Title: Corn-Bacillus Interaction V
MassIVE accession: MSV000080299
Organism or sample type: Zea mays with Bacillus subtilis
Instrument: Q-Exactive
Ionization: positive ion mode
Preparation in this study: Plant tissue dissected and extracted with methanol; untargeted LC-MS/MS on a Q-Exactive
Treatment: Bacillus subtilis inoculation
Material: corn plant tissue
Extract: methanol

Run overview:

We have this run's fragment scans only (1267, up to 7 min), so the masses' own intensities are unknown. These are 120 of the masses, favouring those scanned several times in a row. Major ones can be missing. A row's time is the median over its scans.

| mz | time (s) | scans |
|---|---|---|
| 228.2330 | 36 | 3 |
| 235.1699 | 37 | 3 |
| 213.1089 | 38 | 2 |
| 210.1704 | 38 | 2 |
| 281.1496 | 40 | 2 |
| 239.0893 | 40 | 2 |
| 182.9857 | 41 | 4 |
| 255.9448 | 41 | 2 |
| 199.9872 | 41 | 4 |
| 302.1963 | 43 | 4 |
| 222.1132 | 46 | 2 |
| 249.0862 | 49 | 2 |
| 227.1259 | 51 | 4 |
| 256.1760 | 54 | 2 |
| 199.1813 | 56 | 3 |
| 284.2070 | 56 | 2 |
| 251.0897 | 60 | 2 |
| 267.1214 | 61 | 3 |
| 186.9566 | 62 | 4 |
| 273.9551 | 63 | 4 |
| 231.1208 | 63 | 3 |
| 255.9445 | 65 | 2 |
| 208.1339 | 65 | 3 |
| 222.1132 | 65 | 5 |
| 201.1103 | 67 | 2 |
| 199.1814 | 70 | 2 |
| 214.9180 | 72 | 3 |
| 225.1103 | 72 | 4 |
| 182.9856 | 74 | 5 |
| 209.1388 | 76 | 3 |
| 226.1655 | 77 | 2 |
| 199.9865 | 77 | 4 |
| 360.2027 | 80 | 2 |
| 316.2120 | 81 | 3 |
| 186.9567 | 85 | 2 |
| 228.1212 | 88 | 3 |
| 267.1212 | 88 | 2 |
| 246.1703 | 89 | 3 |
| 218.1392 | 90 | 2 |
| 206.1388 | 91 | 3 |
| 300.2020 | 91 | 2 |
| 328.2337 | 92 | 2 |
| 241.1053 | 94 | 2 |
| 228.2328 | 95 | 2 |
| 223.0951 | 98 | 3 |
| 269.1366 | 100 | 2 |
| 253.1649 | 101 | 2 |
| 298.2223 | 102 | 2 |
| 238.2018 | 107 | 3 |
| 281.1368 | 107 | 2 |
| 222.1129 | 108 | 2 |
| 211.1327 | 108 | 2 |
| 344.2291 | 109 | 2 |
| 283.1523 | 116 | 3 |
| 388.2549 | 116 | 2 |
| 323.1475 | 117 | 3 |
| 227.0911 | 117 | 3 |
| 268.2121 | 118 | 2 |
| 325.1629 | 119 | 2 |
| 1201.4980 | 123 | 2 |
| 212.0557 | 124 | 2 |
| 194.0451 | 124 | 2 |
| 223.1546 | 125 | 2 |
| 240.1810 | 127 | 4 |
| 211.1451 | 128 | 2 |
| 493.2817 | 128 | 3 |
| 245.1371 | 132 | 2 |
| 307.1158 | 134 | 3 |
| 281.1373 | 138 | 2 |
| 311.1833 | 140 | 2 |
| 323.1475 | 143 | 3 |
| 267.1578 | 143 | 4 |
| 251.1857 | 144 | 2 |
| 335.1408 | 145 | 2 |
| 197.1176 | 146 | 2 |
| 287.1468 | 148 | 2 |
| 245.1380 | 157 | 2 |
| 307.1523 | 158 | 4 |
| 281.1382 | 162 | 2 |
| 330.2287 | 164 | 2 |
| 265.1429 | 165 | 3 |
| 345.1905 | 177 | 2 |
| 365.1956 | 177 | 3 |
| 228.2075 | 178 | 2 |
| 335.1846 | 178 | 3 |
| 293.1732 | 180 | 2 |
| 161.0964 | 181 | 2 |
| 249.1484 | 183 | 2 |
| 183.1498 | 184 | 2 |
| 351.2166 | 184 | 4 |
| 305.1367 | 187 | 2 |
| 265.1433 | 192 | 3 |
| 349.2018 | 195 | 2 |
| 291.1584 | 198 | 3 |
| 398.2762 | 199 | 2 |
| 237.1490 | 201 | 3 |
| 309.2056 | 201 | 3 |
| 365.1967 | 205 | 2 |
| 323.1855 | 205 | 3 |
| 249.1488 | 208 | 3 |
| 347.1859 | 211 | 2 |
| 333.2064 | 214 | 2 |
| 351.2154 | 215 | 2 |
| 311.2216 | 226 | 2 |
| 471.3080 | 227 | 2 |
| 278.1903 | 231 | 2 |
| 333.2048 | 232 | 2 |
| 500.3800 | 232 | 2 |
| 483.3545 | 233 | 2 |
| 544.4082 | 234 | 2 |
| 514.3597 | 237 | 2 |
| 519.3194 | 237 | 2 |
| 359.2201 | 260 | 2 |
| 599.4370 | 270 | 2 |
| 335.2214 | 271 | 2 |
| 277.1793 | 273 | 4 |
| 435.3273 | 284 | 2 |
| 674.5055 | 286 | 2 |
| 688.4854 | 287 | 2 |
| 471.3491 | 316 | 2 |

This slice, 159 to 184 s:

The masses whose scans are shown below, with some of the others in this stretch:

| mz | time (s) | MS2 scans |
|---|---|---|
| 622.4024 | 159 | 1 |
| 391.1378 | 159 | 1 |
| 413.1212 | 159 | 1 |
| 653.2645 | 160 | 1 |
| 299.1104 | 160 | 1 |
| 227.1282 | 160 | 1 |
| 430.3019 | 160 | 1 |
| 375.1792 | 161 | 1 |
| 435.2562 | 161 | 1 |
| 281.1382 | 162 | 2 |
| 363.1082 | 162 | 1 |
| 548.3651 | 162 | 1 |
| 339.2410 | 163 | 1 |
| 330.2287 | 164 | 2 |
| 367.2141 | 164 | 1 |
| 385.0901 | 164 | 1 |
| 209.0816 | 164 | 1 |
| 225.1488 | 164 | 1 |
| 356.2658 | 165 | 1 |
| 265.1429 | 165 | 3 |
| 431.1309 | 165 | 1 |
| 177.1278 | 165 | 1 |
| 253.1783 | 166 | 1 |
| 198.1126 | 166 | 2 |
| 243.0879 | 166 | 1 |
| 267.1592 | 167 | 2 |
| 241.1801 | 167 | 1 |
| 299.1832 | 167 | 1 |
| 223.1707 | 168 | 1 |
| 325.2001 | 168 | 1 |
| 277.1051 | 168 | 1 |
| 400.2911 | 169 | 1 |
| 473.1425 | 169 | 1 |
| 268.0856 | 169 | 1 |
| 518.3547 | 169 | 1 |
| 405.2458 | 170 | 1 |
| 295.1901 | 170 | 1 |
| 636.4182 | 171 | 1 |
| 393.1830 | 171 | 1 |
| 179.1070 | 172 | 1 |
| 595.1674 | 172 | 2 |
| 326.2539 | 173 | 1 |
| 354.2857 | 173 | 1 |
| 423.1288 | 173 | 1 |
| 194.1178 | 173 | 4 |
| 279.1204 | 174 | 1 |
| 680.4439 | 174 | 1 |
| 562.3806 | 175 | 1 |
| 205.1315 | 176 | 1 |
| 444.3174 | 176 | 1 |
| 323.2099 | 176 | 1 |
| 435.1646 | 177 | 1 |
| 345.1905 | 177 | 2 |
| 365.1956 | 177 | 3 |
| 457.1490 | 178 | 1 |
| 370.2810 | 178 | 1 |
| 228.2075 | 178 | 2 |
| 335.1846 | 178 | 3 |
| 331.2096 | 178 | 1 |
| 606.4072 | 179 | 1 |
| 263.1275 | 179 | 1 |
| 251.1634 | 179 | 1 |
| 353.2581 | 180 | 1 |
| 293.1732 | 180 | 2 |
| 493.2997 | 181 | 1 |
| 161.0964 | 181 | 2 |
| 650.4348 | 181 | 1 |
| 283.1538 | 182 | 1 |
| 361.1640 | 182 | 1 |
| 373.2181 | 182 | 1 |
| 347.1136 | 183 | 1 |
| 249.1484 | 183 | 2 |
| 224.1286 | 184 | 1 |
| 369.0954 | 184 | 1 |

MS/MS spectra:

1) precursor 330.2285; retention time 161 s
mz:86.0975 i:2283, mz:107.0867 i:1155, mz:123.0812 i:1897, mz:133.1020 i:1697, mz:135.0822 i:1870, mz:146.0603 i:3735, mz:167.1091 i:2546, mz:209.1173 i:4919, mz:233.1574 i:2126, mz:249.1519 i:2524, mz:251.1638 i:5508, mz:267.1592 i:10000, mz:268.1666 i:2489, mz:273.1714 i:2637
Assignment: Best ion formula, uncertain: C17H32NO5+. A better scan would help confirm this.
Peak formulas, by exact mass: 123.0812 C8H11O+ | 133.1020 C10H13+ | 251.1638 C15H23O3+ | 267.1592 C15H23O4+ | 268.1666 C15H24O4+•

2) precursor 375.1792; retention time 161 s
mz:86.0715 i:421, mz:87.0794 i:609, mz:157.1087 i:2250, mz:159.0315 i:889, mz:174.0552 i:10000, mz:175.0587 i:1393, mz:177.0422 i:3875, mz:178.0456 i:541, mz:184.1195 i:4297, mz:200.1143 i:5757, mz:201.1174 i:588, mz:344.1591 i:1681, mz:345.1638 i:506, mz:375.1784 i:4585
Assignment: Best ion formula, uncertain: C17H23N6O4+.
Peak formulas, by exact mass: 86.0715 C3H8N3+ | 157.1087 C6H13N4O+ | 174.0552 C10H8NO2+ | 177.0422 C9H7NO3+• | 184.1195 C7H14N5O+ | 200.1143 C7H14N5O2+ | 344.1591 C16H20N6O3+• | 375.1784 C17H23N6O4+ (precursor)

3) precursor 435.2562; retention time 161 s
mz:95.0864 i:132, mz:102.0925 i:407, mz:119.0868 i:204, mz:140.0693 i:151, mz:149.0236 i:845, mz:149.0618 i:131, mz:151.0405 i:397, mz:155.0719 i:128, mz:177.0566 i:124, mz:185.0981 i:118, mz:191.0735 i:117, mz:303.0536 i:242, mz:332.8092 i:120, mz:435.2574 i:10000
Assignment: Best ion formula, uncertain: C19H40NaO9+. This ion alone may not settle the call.

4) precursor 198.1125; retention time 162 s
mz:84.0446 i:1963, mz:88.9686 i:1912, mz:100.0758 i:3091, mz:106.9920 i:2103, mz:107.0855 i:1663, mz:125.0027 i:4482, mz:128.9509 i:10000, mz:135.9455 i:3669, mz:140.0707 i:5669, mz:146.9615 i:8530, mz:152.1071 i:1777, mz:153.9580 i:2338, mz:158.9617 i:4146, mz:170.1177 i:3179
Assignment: Best ion formula, uncertain: C10H16NO3+. This spectrum alone may not be enough to confirm it. Much of the strong signal is not assigned to this ion.

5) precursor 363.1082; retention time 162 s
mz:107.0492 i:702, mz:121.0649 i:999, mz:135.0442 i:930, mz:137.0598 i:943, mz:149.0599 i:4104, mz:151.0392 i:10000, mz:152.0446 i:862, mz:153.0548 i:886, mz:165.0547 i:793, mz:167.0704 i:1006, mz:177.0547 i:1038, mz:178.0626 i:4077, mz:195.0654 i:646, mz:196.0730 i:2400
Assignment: Ion C18H19O8+, likely [M+H]+ of C18H18O8; structure open.
Candidates for C18H18O8 [M+H]+, with the chance of each: COc1cc(C(=O)C(CO)Oc2ccc(C(=O)O)cc2OC)ccc1O (in silico) 0.18 | none of these 0.82
Peak formulas, by exact mass: 107.0492 C7H7O+ | 121.0649 C8H9O+ | 135.0442 C8H7O2+ | 137.0598 C8H9O2+ | 149.0599 C9H9O2+ | 151.0392 C8H7O3+ | 153.0548 C8H9O3+ | 165.0547 C9H9O3+ | 167.0704 C9H11O3+ | 177.0547 C10H9O3+ | 178.0626 C10H10O3+• | 195.0654 C10H11O4+ | 196.0730 C10H12O4+•

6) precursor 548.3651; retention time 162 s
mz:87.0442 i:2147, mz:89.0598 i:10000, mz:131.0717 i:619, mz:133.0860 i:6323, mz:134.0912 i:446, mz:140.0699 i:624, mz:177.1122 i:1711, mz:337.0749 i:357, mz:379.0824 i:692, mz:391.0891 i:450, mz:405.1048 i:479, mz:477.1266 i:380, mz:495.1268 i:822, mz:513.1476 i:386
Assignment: Ion C24H54NO12+, likely [M+NH4]+ of C24H50O12; structure open. A better scan would help confirm this.
Candidates for C24H50O12 [M+NH4]+, with the chance of each: OCCOCCOCCOCCOCCOCCCCOCCOCCOCCOCCOCCO (in silico) 0.08 | CCC(COCCOCCOCCO)(COCCOCCOCCO)COCCOCCOCCO 0.05 | none of these 0.87
Peak formulas, by exact mass: 87.0442 C4H7O2+ | 89.0598 C4H9O2+ | 133.0860 C6H13O3+ | 177.1122 C8H17O4+

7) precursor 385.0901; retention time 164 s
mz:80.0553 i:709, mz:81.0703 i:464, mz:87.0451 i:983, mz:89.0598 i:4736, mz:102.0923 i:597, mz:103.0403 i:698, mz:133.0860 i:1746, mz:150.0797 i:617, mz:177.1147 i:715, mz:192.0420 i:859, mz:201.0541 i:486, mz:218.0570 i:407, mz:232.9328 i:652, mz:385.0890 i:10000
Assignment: Elutes with scan 5, and the two masses fit one molecule, C18H18O8, as [M+H]+ there and [M+Na]+ here. The ion is then C18H18NaO8+.
Peak formulas, by exact mass: 81.0703 C6H9+ | 87.0451 C4H7O2+ | 89.0598 C4H9O2+ | 133.0860 C6H13O3+ | 192.0420 C10H8O4+• | 201.0541 C12H9O3+ | 385.0890 C18H18NaO8+ (precursor)

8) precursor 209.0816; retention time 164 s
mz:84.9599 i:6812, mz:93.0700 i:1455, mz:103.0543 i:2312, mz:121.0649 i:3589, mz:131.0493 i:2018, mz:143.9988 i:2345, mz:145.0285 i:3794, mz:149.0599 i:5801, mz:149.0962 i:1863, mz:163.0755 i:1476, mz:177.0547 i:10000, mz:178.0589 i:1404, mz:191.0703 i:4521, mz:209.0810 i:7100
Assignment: Likely Sinapaldehyde, COc1cc(C=CC=O)cc(OC)c1O or a close isomer (C11H12O4, [M+H]+).
Candidates for C11H12O4 [M+H]+, with the chance of each: Sinapaldehyde, COc1cc(C=CC=O)cc(OC)c1O 0.49 | COc1cc(C2(C=O)CC2)cc(O)c1O 0.08 | none of these 0.43
Peak formulas, by exact mass: 93.0700 C7H9+ | 103.0543 C8H7+ | 121.0649 C8H9O+ | 131.0493 C9H7O+ | 145.0285 C9H5O2+ | 149.0599 C9H9O2+ | 163.0755 C10H11O2+ | 177.0547 C10H9O3+ | 191.0703 C11H11O3+ | 209.0810 C11H13O4+ (precursor)

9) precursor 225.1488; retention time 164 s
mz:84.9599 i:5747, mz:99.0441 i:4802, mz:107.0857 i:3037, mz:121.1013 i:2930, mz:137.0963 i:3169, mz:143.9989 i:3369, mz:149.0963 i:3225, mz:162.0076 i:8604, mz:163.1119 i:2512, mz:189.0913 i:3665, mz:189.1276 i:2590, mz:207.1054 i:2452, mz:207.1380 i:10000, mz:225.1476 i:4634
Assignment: Composition C13H21O3+; not identified further. A better scan would help confirm this.
Peak formulas, by exact mass: 99.0441 C5H7O2+ | 107.0857 C8H11+ | 121.1013 C9H13+ | 137.0963 C9H13O+ | 149.0963 C10H13O+ | 163.1119 C11H15O+ | 189.1276 C13H17O+ | 207.1380 C13H19O2+ | 225.1476 C13H21O3+ (precursor)

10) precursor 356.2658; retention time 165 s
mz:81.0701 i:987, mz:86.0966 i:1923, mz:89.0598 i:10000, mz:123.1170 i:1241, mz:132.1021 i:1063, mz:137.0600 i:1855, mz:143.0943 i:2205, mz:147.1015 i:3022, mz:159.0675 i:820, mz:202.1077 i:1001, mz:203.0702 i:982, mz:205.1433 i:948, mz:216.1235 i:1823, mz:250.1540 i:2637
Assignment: By mass alone: 132.1021 C6H14NO2+, 123.1170 C9H15+, 89.0598 C4H9O2+, 86.0966 C5H12N+, 81.0701 C6H9+. Possible markers: 89.0598 (polyethylene glycol unit), 86.0966 (leucine or isoleucine immonium). Formula: undetermined. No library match.

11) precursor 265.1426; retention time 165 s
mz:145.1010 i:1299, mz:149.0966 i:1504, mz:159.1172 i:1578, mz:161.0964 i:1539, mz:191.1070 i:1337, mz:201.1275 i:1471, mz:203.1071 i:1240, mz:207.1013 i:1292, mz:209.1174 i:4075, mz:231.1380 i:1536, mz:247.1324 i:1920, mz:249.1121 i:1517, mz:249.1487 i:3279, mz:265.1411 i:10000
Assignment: Losses from the precursor: H2O to 247.1324. By mass alone: 159.1172 C12H15+, 149.0966 C10H13O+, 145.1010 C11H13+. Formula: undetermined. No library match. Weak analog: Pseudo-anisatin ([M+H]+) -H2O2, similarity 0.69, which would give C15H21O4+.

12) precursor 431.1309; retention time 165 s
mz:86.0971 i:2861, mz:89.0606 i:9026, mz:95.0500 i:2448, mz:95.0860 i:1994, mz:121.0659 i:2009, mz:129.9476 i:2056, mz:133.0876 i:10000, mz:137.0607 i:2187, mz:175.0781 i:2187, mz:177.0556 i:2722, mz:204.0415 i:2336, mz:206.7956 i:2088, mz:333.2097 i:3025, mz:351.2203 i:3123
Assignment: By mass alone: 95.0860 C7H11+, 95.0500 C6H7O+, 86.0971 C5H12N+. Possible markers: 86.0971 (leucine or isoleucine immonium). Formula: undetermined. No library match.

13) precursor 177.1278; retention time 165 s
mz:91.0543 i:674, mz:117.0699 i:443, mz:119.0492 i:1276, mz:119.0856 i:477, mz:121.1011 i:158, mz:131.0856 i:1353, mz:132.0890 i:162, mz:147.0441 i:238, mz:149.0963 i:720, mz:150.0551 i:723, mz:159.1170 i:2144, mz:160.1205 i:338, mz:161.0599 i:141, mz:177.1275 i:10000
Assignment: Composition C12H17O+; not identified further.
Peak formulas, by exact mass: 91.0543 C7H7+ | 117.0699 C9H9+ | 119.0492 C8H7O+ | 119.0856 C9H11+ | 121.1011 C9H13+ | 131.0856 C10H11+ | 149.0963 C10H13O+ | 159.1170 C12H15+ | 177.1275 C12H17O+ (precursor)

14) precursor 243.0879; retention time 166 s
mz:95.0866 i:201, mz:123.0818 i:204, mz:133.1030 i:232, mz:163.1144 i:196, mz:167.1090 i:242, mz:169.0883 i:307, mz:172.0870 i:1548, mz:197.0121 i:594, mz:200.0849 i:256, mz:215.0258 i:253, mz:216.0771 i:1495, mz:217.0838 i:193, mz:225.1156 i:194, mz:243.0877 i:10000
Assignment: [M+H]+ of C12H10N4O2; best candidate, uncertain: lumichrome, Cc1cc2nc3[nH]c(=O)[nH]c(=O)c3nc2cc1C.

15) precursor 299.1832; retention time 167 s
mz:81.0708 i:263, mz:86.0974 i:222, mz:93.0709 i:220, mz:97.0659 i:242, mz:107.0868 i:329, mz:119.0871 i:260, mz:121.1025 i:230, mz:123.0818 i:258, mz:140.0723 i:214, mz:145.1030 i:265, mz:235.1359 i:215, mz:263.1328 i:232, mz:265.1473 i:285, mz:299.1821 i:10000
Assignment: Formula: undetermined. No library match.

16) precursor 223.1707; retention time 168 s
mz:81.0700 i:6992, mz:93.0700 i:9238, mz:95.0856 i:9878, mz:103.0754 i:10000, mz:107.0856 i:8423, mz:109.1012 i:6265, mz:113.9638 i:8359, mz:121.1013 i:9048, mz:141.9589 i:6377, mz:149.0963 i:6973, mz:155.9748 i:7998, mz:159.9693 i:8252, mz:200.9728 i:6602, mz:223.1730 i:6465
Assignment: Candidate ion formulas, none certain: C14H23O2+, score 0.51. If C14H23O2+: assigned product ions: 149.0963 C10H13O+, 121.1013 C9H13+, 109.1012 C8H13+, 107.0856 C8H11+, 103.0754 C5H11O2+, 95.0856 C7H11+, 93.0700 C7H9+, 81.0700 C6H9+. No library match.

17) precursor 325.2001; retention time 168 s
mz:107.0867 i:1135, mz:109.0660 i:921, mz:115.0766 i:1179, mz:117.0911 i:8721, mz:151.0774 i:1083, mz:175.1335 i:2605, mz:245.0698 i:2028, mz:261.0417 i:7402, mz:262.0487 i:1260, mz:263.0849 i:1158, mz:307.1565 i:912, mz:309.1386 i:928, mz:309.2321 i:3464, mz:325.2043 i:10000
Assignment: By mass alone: 117.0911 C6H13O2+. Formula: undetermined. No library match.

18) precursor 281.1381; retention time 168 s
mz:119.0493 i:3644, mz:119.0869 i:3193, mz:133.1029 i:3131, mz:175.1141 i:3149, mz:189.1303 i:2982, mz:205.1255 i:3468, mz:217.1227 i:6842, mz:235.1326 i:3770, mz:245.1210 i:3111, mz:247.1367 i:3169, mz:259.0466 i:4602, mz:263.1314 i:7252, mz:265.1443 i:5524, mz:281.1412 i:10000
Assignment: Losses from the precursor: CH2O2 to 235.1326, CH2O2 + H2O to 217.1227. Formula: undetermined. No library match.

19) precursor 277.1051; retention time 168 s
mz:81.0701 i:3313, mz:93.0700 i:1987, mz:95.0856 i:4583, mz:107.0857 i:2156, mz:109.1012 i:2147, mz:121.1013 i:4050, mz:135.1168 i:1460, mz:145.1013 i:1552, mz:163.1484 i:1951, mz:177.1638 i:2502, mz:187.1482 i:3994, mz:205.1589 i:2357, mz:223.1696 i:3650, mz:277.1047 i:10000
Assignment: Best ion formula, uncertain: C13H18NaO5+.
Peak formulas, by exact mass: 81.0701 C6H9+ | 93.0700 C7H9+ | 95.0856 C7H11+ | 107.0857 C8H11+ | 109.1012 C8H13+ | 121.1013 C9H13+ | 135.1168 C10H15+ | 145.1013 C11H13+ | 277.1047 C13H18NaO5+ (precursor)

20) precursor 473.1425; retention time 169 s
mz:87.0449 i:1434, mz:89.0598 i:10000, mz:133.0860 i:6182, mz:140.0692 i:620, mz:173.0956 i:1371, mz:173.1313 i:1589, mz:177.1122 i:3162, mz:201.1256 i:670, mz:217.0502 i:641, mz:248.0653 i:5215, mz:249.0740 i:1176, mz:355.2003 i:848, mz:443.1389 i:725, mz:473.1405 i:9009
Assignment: Best ion formula, uncertain: C22H26NaO10+.
Peak formulas, by exact mass: 87.0449 C4H7O2+ | 89.0598 C4H9O2+ | 133.0860 C6H13O3+ | 173.0956 C12H13O+ | 177.1122 C8H17O4+ | 201.1256 C12H18NaO+ | 217.0502 C12H9O4+ | 248.0653 C11H13NaO5+• | 249.0740 C11H14NaO5+ | 473.1405 C22H26NaO10+ (precursor)

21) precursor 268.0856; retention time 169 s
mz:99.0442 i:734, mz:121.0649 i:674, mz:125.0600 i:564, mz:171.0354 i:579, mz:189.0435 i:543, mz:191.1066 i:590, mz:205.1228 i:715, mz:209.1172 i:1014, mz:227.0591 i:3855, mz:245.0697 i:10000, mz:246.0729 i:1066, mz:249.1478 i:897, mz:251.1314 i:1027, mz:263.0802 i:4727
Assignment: By mass alone: 125.0600 C7H9O2+, 121.0649 C8H9O+, 99.0442 C5H7O2+. Formula: undetermined. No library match.

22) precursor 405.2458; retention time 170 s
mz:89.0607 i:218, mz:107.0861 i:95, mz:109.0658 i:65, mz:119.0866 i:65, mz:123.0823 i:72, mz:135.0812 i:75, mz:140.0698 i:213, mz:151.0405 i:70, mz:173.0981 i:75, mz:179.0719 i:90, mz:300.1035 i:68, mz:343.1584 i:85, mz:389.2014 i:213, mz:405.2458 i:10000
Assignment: Composition C18H38NaO8+; not identified further. This ion alone may not settle the call.

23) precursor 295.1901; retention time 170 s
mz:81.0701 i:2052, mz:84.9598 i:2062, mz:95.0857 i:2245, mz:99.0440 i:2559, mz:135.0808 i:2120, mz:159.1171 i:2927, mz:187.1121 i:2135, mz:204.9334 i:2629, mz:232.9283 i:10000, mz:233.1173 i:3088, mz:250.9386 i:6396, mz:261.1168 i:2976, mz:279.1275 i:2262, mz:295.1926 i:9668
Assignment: By mass alone: 159.1171 C12H15+, 135.0808 C9H11O+, 99.0440 C5H7O2+, 95.0857 C7H11+, 81.0701 C6H9+. Formula: undetermined. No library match.

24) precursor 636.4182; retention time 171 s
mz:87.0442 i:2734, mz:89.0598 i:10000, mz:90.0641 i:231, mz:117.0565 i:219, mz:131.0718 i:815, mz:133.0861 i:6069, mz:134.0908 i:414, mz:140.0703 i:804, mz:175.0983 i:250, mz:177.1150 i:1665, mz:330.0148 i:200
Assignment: Ion C28H62NO14+, likely [M+NH4]+ of C28H58O14; structure open.
Candidates for C28H58O14 [M+NH4]+, with the chance of each: CCOCCOCCOCCOCCOCCOCCOCCOCCOCCOCCOCCOCCOCCO 0.19 | OCCOCCOCCOCCOCCOCCOCCCCOCCOCCOCCOCCOCCOCCO (in silico) 0.13 | none of these 0.68
Peak formulas, by exact mass: 87.0442 C4H7O2+ | 89.0598 C4H9O2+ | 133.0861 C6H13O3+ | 177.1150 C11H15NO+•

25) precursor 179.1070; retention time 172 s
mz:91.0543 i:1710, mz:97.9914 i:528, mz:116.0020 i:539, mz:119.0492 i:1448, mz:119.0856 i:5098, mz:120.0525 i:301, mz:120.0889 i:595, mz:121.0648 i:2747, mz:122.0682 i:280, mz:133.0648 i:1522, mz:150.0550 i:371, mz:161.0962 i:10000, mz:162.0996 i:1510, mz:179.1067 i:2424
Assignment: Ion C11H15O2+, likely [M+H]+ of C11H14O2; structure open.
Peak formulas, by exact mass: 91.0543 C7H7+ | 119.0492 C8H7O+ | 119.0856 C9H11+ | 121.0648 C8H9O+ | 133.0648 C9H9O+ | 161.0962 C11H13O+ | 179.1067 C11H15O2+ (precursor)

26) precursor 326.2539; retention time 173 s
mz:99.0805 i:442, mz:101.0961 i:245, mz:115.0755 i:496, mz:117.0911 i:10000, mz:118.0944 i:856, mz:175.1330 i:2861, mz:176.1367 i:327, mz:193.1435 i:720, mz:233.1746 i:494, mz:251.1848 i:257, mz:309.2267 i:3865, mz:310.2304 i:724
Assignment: [M+NH4]+ of C15H32O6; a weak lead is PPG (5), CC(O)COC(C)COC(C)COC(C)COC(C)CO or something close to it.
Candidates for C15H32O6 [M+NH4]+, with the chance of each: PPG (5), CC(O)COC(C)COC(C)COC(C)COC(C)CO 0.33 | OCCCOCCCOCCCOCCCOCCCO 0.22 | CC(O)COCC(C)OCC(C)OCC(C)OCC(C)O (in silico) 0.06 | CC(O)COC(C)COCC(C)OCC(C)OCC(C)O 0.04 | CC(O)COCC(C)OC(C)COCC(C)OC(C)CO 0.03 | none of these 0.32
Peak formulas, by exact mass: 99.0805 C6H11O+ | 115.0755 C6H11O2+ | 117.0911 C6H13O2+ | 175.1330 C9H19O3+ | 193.1435 C9H21O4+ | 233.1746 C12H25O4+ | 309.2267 C15H33O6+

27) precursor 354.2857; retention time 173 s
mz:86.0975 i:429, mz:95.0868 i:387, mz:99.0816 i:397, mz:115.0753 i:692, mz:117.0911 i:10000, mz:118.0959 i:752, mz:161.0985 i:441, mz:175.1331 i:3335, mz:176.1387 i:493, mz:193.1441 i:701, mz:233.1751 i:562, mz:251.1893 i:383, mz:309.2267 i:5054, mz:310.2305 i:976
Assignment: Ion C17H40NO6+, likely [M+NH4]+ of C17H36O6; structure open.
Candidates for C17H36O6 [M+NH4]+, with the chance of each: CCOCC(C)OCC(C)OCC(C)OCC(C)OCC(C)O 0.17 | CCOC(C)COC(C)COC(C)COC(C)COC(C)CO 0.05 | none of these 0.78
Peak formulas, by exact mass: 115.0753 C6H11O2+ | 117.0911 C6H13O2+ | 175.1331 C9H19O3+ | 193.1441 C9H21O4+ | 309.2267 C15H33O6+

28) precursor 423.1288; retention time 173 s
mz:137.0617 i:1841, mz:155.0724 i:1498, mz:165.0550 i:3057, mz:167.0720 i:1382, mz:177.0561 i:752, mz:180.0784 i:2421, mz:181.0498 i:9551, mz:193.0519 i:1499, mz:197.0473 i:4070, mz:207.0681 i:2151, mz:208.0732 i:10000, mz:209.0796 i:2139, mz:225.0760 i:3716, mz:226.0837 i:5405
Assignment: Formula: undetermined. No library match.

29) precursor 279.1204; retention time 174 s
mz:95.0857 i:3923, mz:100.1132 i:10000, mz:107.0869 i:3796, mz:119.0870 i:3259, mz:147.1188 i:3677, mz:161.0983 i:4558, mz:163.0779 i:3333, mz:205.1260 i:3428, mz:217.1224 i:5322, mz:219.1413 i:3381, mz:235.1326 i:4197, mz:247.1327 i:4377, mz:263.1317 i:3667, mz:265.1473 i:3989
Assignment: Best ion formula, uncertain: C13H20NaO5+. This ion alone may not settle the call. Much of the strong signal is not assigned to this ion.

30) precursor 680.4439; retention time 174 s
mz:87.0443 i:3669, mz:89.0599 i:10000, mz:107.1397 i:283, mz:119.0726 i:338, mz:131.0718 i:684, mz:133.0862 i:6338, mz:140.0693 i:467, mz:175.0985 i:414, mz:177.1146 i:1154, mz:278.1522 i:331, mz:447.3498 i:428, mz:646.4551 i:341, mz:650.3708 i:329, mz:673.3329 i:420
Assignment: Ion C30H66NO15+, likely [M+NH4]+ of C30H62O15; structure open. Likely class: Organooxygen compounds.
Candidates for C30H62O15 [M+NH4]+, with the chance of each: CCOCCOCCOCCOCCOCCOCCOCCOCCOCCOCCOCCOCCOCCOCCO 0.43 | OCCOCCOCCOCCOCCOCCOCCCCOCCOCCOCCOCCOCCOCCOCCO 0.17 | none of these 0.40
Peak formulas, by exact mass: 87.0443 C4H7O2+ | 89.0599 C4H9O2+ | 133.0862 C6H13O3+ | 177.1146 C11H15NO+•

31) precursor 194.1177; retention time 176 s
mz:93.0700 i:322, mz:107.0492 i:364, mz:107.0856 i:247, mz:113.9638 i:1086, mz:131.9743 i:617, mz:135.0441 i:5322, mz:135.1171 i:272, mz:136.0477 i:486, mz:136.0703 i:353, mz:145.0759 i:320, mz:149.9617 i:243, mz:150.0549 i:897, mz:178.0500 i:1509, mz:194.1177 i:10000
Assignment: Ion C11H16NO2+, likely [M+H]+ of C11H15NO2; structure open.
Peak formulas, by exact mass: 93.0700 C7H9+ | 107.0492 C7H7O+ | 107.0856 C8H11+ | 135.0441 C8H7O2+ | 135.1171 C10H15+ | 150.0549 C8H8NO2+ | 194.1177 C11H16NO2+ (precursor)

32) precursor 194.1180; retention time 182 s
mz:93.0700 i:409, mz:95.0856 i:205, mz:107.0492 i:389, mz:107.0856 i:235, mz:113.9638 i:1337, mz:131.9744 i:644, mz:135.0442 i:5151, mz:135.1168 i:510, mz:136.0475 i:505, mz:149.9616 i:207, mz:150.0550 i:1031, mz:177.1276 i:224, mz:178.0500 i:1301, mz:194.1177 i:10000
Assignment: Ion C11H16NO2+, likely [M+H]+ of C11H15NO2; structure open.
Peak formulas, by exact mass: 93.0700 C7H9+ | 107.0492 C7H7O+ | 107.0856 C8H11+ | 135.0442 C8H7O2+ | 135.1168 C10H15+ | 150.0550 C8H8NO2+ | 194.1177 C11H16NO2+ (precursor)

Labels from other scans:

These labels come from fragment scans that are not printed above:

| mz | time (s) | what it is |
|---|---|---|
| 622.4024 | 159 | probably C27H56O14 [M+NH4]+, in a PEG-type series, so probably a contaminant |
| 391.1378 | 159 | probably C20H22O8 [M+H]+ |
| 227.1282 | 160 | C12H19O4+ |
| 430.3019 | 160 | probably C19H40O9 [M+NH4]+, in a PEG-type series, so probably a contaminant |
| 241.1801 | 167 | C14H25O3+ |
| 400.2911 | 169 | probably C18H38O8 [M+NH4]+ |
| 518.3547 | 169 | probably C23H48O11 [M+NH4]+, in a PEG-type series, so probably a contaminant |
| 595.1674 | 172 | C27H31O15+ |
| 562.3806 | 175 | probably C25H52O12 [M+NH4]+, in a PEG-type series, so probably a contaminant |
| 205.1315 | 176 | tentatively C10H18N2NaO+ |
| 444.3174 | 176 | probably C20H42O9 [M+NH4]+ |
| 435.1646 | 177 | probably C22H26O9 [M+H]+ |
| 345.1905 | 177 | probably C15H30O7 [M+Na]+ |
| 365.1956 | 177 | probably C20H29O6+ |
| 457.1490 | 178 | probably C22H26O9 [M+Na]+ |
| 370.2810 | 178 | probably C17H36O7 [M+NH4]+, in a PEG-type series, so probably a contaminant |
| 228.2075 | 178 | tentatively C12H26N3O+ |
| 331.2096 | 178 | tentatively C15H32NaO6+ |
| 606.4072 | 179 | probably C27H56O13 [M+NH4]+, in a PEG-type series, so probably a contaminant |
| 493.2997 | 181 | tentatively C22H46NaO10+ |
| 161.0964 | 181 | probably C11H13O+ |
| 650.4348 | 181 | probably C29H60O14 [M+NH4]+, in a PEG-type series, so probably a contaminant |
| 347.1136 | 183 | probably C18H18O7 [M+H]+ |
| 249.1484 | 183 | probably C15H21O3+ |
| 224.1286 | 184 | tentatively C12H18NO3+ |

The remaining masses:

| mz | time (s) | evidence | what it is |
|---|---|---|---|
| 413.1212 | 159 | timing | probably [M+Na]+ of the molecule that gives 391.1378 (C20H22O8) |
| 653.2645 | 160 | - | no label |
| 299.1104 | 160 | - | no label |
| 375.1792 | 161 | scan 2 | tentatively C17H23N6O4+ |
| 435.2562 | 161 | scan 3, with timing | probably [M+Na]+ of the molecule that gives 430.3019 (C19H40O9), in a PEG-type series, so probably a contaminant |
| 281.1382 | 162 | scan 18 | no label |
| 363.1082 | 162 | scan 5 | probably C18H18O8 [M+H]+ |
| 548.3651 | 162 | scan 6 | probably C24H50O12 [M+NH4]+ |
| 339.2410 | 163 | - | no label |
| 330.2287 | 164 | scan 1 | tentatively C17H32NO5+ |
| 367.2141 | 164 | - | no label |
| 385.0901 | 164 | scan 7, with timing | probably [M+Na]+ of the molecule that gives 363.1082 (C18H18O8) |
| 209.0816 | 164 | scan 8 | likely Sinapaldehyde or an isomer, C11H12O4 [M+H]+ |
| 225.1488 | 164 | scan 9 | probably C13H21O3+ |
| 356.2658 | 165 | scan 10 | no label |
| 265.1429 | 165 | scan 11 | no label |
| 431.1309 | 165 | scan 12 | no label |
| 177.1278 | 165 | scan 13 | C12H17O+ |
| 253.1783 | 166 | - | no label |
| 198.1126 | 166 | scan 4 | tentatively C10H16NO3+ (the spectrum may be mixed) |
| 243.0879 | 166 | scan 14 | tentatively lumichrome, C12H10N4O2 [M+H]+ |
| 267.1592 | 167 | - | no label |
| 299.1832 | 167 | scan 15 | no label |
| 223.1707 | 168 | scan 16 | no label |
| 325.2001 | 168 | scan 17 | no label |
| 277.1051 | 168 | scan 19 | tentatively C13H18NaO5+ |
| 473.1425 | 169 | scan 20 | tentatively C22H26NaO10+ |
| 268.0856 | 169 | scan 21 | no label |
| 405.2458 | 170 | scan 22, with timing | probably [M+Na]+ of the molecule that gives 400.2911 (C18H38O8) |
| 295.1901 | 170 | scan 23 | no label |
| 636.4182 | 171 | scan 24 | probably C28H58O14 [M+NH4]+ |
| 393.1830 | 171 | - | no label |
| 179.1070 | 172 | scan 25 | probably C11H14O2 [M+H]+ |
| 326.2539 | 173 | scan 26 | tentatively PPG (5) or an isomer, C15H32O6 [M+NH4]+, usually a lab contaminant |
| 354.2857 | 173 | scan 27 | probably C17H36O6 [M+NH4]+ |
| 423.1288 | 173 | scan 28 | no label |
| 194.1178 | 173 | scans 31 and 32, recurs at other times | probably C11H15NO2 [M+H]+ (perhaps background, or a peak's tail) |
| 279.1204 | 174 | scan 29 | tentatively C13H20NaO5+ (the spectrum may be mixed) |
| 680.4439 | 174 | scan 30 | probably C30H62O15 [M+NH4]+ |
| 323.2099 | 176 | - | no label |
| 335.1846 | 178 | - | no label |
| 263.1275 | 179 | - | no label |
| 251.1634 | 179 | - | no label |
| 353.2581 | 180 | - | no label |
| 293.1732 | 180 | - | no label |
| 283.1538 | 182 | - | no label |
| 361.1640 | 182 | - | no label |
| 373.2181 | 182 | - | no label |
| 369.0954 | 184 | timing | probably [M+Na]+ of the molecule that gives 347.1136 (C18H18O7) |

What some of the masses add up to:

- At 159 s, 2 masses probably come from one molecule, C20H22O8: 391.1378 [M+H]+ and 413.1212 [M+Na]+.
- At 160 s, 2 masses probably come from one molecule, C19H40O9, in a PEG-type series, so probably a contaminant: 430.3019 [M+NH4]+ and 435.2562 [M+Na]+.
- At 162 s, 2 masses probably come from one molecule, C18H18O8: 363.1082 [M+H]+ and 385.0901 [M+Na]+.
- At 169 s, 2 masses probably come from one molecule, C18H38O8: 400.2911 [M+NH4]+ and 405.2458 [M+Na]+.
- At 183 s, 2 masses probably come from one molecule, C18H18O7: 347.1136 [M+H]+ and 369.0954 [M+Na]+.